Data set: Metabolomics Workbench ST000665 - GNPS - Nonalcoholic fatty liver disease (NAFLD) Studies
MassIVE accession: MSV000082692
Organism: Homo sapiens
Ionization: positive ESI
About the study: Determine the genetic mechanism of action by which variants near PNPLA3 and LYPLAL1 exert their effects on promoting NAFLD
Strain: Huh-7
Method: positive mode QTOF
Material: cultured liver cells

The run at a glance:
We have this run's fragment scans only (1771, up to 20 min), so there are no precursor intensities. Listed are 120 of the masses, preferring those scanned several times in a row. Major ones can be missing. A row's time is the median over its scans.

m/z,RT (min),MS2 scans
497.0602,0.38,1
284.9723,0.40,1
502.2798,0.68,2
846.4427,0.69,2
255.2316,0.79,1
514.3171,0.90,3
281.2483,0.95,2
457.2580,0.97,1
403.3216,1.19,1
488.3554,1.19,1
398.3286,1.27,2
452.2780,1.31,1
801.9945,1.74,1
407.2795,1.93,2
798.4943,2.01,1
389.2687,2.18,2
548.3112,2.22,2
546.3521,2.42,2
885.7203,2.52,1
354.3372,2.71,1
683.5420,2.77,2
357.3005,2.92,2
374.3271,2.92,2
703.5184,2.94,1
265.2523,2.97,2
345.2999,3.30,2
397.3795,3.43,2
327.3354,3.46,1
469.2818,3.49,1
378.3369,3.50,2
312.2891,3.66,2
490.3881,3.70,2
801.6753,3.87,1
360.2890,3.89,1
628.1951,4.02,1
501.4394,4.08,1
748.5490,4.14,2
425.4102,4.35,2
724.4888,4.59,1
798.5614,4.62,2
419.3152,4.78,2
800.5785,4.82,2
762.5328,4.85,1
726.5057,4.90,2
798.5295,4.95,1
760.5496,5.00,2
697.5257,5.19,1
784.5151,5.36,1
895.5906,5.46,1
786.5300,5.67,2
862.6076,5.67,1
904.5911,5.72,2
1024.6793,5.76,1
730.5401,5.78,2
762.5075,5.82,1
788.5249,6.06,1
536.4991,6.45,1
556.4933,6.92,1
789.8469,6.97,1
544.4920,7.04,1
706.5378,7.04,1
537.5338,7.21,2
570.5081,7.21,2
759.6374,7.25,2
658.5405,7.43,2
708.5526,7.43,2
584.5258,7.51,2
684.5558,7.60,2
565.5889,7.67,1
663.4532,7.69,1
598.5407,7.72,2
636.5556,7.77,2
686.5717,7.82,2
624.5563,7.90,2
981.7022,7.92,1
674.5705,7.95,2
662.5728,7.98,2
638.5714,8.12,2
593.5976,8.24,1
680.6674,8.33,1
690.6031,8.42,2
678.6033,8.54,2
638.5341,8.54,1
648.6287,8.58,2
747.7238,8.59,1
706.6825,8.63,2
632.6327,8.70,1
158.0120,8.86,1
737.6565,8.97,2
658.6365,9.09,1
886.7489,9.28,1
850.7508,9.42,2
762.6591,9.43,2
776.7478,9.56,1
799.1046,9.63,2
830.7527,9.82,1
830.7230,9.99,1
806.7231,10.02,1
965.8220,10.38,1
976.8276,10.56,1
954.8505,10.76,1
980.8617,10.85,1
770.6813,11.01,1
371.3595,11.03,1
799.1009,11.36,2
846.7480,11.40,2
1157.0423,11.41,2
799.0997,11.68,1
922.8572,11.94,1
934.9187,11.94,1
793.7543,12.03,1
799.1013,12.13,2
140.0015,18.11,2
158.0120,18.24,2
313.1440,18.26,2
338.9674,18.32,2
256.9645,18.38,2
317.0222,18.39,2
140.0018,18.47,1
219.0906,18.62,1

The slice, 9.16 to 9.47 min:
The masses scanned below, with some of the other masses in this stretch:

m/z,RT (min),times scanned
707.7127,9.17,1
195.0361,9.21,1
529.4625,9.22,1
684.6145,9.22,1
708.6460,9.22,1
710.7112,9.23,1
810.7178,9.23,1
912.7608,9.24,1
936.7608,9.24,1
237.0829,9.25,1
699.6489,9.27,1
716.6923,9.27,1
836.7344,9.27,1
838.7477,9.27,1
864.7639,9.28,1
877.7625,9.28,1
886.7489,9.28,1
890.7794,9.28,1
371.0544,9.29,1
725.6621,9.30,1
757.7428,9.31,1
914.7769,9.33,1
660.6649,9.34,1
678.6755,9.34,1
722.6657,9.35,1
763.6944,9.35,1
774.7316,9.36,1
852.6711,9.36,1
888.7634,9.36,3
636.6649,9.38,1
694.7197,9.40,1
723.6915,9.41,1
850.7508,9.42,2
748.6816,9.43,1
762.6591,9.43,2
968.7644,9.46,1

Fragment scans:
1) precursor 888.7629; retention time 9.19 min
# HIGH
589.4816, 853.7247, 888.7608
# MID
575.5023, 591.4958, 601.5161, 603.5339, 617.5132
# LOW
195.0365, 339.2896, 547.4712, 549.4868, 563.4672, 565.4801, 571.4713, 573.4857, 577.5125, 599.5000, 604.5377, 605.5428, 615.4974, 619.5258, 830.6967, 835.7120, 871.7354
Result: Likely formula C55H98O7 ([M+NH4]+, ion C55H102NO7+). Confidence 0.98. Likely class: Glycerolipids.
Fragment ions: 339.2896 C21H39O3+ | 547.4712 C35H63O4+ | 549.4868 C35H65O4+ | 565.4801 C35H65O5+ | 571.4713 C37H63O4+ | 573.4857 C37H65O4+ | 575.5023 C37H67O4+ | 589.4816 C37H65O5+ | 591.4958 C37H67O5+ | 601.5161 C39H69O4+ | 603.5339 C39H71O4+ | 615.4974 C39H67O5+ | 617.5132 C39H69O5+ | 853.7247 C55H97O6+ (loss of H2O + NH3) | 871.7354 C55H99O7+ (loss of NH3) | 888.7608 C55H102NO7+ (precursor)

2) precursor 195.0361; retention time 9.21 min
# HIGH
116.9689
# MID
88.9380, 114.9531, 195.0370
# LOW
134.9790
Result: Likely inorganic or metal-containing ion. Confidence 0.80.

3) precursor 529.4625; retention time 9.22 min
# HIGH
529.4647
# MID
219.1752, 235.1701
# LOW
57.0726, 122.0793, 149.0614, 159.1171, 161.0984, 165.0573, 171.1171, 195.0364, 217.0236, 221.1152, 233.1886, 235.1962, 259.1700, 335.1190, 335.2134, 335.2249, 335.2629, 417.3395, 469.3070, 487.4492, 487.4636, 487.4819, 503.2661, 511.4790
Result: Ion formula probably C35H61O3+.

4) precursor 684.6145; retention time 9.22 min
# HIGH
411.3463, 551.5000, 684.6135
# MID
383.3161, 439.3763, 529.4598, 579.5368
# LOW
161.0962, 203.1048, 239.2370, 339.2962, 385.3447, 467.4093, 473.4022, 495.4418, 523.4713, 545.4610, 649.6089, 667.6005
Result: Lipid: TG 38:0 (C41H78O6, [M+NH4]+).
Fragment ions: 161.0962 C11H13O+ | 383.3161 C23H43O4+ | 411.3463 C25H47O4+ | 439.3763 C27H51O4+ | 467.4093 C29H55O4+ | 523.4713 C33H63O4+ (loss of C8H19NO2) | 579.5368 C37H71O4+ (loss of C4H11NO2) | 684.6135 C41H82NO6+ (precursor)

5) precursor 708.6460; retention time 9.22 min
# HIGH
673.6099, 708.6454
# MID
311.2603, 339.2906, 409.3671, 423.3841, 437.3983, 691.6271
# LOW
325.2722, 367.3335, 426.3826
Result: Neutral losses: H2O + NH3 to 673.6099. Ranked ion formulas (unconfirmed): C44H86NO5+, score 0.30.

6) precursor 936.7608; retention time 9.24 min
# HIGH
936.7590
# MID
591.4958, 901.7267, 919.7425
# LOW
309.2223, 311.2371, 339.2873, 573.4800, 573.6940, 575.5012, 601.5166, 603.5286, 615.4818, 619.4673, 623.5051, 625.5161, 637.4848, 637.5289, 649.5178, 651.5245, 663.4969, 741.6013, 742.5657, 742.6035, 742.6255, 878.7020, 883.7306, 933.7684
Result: Ion formula probably C57H103NNaO7+. Another ion of the same compound would help confirm this. Confidence 0.82.
Fragment ions: 309.2223 C22H29O+ | 311.2371 C22H31O+ | 339.2873 C19H40NaO3+ | 637.4848 C39H66NaO5+ | 649.5178 C41H70NaO4+ | 663.4969 C41H68NaO5+ | 742.6035 C46H80NO6+ (loss of C11H23NaO) | 919.7425 C57H100NaO7+ (loss of NH3) | 936.7590 C57H103NNaO7+ (precursor)

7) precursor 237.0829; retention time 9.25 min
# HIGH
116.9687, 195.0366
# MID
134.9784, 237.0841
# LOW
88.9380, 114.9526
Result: Likely inorganic or metal-containing ion. Confidence 0.93.

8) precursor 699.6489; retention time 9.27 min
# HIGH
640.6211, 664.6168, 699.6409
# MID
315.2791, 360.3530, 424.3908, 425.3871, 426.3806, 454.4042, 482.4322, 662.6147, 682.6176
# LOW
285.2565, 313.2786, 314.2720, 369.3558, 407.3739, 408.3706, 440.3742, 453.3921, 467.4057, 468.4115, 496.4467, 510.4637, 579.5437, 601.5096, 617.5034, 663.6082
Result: Not annotated.

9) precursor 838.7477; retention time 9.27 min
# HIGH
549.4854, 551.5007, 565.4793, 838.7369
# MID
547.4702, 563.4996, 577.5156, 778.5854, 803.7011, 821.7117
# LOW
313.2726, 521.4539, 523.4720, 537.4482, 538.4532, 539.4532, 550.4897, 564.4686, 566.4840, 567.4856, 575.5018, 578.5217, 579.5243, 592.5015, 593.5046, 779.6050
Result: Likely formula C51H96O7 ([M+NH4]+, ion C51H100NO7+). Confidence 0.88. Likely class: Glycerolipids.
Fragment ions: 313.2726 C19H37O3+ | 521.4539 C33H61O4+ | 523.4720 C33H63O4+ | 549.4854 C35H65O4+ | 551.5007 C35H67O4+ | 593.5046 C36H67NO5+•

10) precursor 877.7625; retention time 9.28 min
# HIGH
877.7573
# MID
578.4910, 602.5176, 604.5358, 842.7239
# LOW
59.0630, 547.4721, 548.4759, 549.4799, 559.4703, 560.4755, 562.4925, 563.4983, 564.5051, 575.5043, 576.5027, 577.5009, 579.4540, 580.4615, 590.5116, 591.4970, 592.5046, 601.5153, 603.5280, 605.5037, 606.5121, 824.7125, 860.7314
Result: Ion formula C53H101N2O7+; adduct and structure open. Another ion of the same compound would help confirm this. Confidence 0.92.
Fragment ions: 563.4983 C31H67N2O6+ | 575.5043 C37H67O4+ | 576.5027 C36H66NO4+ | 577.5009 C33H69O7+ | 580.4615 C34H62NO6+ | 601.5153 C34H69N2O6+ | 602.5176 C38H68NO4+ | 603.5280 C34H71N2O6+ | 606.5121 C37H68NO5+ | 824.7125 C53H94NO5+ (loss of 2 H2O + NH3) | 842.7239 C53H96NO6+ (loss of H2O + NH3) | 860.7314 C53H98NO7+ (loss of NH3) | 877.7573 C53H101N2O7+ (precursor)

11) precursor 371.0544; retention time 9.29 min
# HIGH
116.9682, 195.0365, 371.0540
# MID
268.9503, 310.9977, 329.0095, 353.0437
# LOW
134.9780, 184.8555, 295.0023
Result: Likely metal adduct ion. Confidence 0.78.

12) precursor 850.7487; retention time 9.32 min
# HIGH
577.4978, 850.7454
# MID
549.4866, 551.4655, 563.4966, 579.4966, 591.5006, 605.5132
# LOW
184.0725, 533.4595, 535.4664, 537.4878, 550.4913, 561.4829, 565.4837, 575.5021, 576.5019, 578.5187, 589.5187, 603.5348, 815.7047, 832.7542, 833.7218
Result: Ion formula probably C52H100NO7+. Confidence 0.86. Likely class: Glycerolipids.
Fragment ions: 537.4878 C34H65O4+ | 549.4866 C35H65O4+ | 551.4655 C34H63O5+ | 565.4837 C35H65O5+ | 575.5021 C37H67O4+ | 576.5019 C36H66NO4+ | 578.5187 C36H68NO4+ | 579.4966 C36H67O5+ | 589.5187 C38H69O4+ | 591.5006 C37H67O5+ | 603.5348 C39H71O4+ | 605.5132 C38H69O5+ | 833.7218 C52H97O7+ (loss of NH3) | 850.7454 C52H100NO7+ (precursor)

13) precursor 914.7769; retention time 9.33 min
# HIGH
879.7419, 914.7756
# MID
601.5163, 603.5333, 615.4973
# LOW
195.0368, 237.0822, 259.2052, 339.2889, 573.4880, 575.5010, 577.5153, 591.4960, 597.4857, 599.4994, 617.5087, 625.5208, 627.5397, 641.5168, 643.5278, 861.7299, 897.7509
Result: Ion formula probably C57H104NO7+.
Fragment ions: 259.2052 C18H27O+ | 339.2889 C21H39O3+ | 575.5010 C37H67O4+ | 591.4960 C37H67O5+ | 597.4857 C39H65O4+ | 601.5163 C39H69O4+ | 603.5333 C39H71O4+ | 615.4973 C39H67O5+ | 861.7299 C57H97O5+ (loss of 2 H2O + NH3) | 879.7419 C57H99O6+ (loss of H2O + NH3) | 897.7509 C57H101O7+ (loss of NH3) | 914.7756 C57H104NO7+ (precursor)

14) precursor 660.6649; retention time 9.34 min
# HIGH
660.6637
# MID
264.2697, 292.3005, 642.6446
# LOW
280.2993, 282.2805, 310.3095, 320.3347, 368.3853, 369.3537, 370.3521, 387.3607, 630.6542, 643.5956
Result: Ion formula C44H86NO2+; adduct and structure open. Confidence 0.97. Likely class: Sphingolipids.
Fragment ions: 264.2697 C18H34N+ | 280.2993 C19H38N+ | 282.2805 C18H36NO+ | 292.3005 C20H38N+ | 310.3095 C20H40NO+ | 630.6542 C43H84NO+ (loss of CH2O) | 660.6637 C44H86NO2+ (precursor)

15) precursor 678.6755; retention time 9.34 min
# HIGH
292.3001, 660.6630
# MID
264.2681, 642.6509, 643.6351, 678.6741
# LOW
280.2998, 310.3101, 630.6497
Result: A weak lead: Cer 44:1;O2, C44H87NO3, [M+H]+. Confidence 0.65.
Fragment ions: 264.2681 C18H34N+ | 292.3001 C20H38N+ | 310.3101 C20H40NO+ | 660.6630 C44H86NO2+ (loss of H2O) | 678.6741 C44H88NO3+ (precursor)

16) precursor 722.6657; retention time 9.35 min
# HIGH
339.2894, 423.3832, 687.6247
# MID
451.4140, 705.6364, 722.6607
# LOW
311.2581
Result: Lipid: DG 18:1_24:1 (C45H84O5, [M+NH4]+). Chain lengths come from the fragments; sn-positions and double-bond positions are open.
Fragment ions: 311.2581 C19H35O3+ | 339.2894 C21H39O3+ | 423.3832 C27H51O3+ | 451.4140 C29H55O3+ | 705.6364 C45H85O5+ (loss of NH3) | 722.6607 C45H88NO5+ (precursor)

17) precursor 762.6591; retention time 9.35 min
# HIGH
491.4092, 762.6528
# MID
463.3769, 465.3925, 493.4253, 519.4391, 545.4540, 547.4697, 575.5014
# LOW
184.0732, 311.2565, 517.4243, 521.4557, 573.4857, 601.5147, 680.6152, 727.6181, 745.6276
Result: Level 3: TG 44:3 | C47H84O6 | [M+NH4]+.
Fragment ions: 311.2565 C19H35O3+ | 463.3769 C29H51O4+ | 465.3925 C29H53O4+ | 491.4092 C31H55O4+ | 493.4253 C31H57O4+ | 517.4243 C33H57O4+ | 519.4391 C33H59O4+ | 521.4557 C33H61O4+ | 545.4540 C35H61O4+ | 547.4697 C35H63O4+ | 573.4857 C37H65O4+ (loss of C10H23NO2) | 575.5014 C37H67O4+ (loss of C10H21NO2) | 680.6152 C42H82NO5+ (loss of C5H6O) | 762.6528 C47H88NO6+ (precursor)

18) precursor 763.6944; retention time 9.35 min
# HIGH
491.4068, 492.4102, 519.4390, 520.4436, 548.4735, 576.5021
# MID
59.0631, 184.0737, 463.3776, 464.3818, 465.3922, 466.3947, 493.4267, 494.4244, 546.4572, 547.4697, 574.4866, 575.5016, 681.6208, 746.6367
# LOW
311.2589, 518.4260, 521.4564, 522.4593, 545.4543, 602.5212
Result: Ion formula probably C47H91N2O5+. Another ion of the same compound would help confirm this.

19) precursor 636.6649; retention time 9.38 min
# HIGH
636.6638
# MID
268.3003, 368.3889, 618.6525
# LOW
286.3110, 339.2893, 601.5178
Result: Tentatively N-[(2S,3R)-3-hydroxyoctadecan-2-yl]tetracosanamide, CCCCCCCCCCCCCCCCCCCCCCCC(=O)NC(C)C(O)CCCCCCCCCCCCCCC or a related isomer (C42H85NO2, [M+H]+). Confidence 0.53.
Fragment ions: 268.3003 C18H38N+ | 286.3110 C18H40NO+ | 368.3889 C24H50NO+ | 618.6525 C42H84NO+ (loss of H2O) | 636.6638 C42H86NO2+ (precursor)

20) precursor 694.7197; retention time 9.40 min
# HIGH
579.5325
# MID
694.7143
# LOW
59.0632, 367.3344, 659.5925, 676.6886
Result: Likely inorganic or metal-containing ion. Confidence 0.80.

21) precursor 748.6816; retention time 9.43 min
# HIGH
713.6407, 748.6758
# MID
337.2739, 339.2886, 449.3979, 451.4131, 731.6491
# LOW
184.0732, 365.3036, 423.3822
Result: [M+NH4]+ of DG 44:3, C47H86O5 (rule-based lipid annotation). Sum composition; the individual chains are not resolved.
Fragment ions: 337.2739 C21H37O3+ | 339.2886 C21H39O3+ | 365.3036 C23H41O3+ | 423.3822 C27H51O3+ | 449.3979 C29H53O3+ | 451.4131 C29H55O3+ | 713.6407 C47H85O4+ (loss of H2O + NH3) | 748.6758 C47H90NO5+ (precursor)

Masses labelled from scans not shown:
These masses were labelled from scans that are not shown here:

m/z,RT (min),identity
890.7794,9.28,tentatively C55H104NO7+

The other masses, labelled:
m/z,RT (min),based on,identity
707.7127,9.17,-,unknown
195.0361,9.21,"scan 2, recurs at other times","probably an inorganic or metal-containing ion (perhaps background, or a peak's tail)"
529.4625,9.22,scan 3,tentatively C35H61O3+
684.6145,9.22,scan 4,"TG 38:0, C41H78O6 [M+NH4]+"
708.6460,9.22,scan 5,unknown
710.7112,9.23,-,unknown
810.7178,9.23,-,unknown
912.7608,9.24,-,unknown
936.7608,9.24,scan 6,tentatively C57H103NNaO7+
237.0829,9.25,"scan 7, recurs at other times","probably an inorganic or metal-containing ion (perhaps background, or a peak's tail)"
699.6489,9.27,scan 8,unknown
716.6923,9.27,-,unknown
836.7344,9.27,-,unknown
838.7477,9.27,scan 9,probably C51H96O7 [M+NH4]+
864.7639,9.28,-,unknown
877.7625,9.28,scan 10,probably C53H101N2O7+
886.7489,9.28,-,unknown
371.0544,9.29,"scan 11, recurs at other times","probably a metal adduct ion (perhaps background, or a peak's tail)"
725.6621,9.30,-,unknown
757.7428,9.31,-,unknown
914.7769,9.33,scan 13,tentatively C57H104NO7+
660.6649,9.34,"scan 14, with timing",probably [M+H-H2O]+ of the molecule that gives 678.6755 (tentatively Cer 44:1;O2)
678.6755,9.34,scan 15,"tentatively Cer 44:1;O2, C44H87NO3 [M+H]+"
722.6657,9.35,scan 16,"DG 18:1_24:1, C45H84O5 [M+NH4]+"
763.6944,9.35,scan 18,tentatively C47H91N2O5+
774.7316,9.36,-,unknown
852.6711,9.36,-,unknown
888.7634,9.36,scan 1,probably C55H98O7 [M+NH4]+
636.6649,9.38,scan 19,"tentatively N-[(2S,3R)-3-hydroxyoctadecan-2-yl]tetracosanamide or an isomer, C42H85NO2 [M+H]+"
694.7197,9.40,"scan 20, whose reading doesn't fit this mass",unknown
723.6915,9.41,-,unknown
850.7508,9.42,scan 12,tentatively C52H100NO7+
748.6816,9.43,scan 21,"DG 44:3, C47H86O5 [M+NH4]+"
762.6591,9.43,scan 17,"TG 44:3, C47H84O6 [M+NH4]+"
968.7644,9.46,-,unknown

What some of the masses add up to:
- At 9.34 min, 2 masses probably come from one molecule, tentatively Cer 44:1;O2 (C44H87NO3): 678.6755 [M+H]+ and 660.6649 [M+H-H2O]+.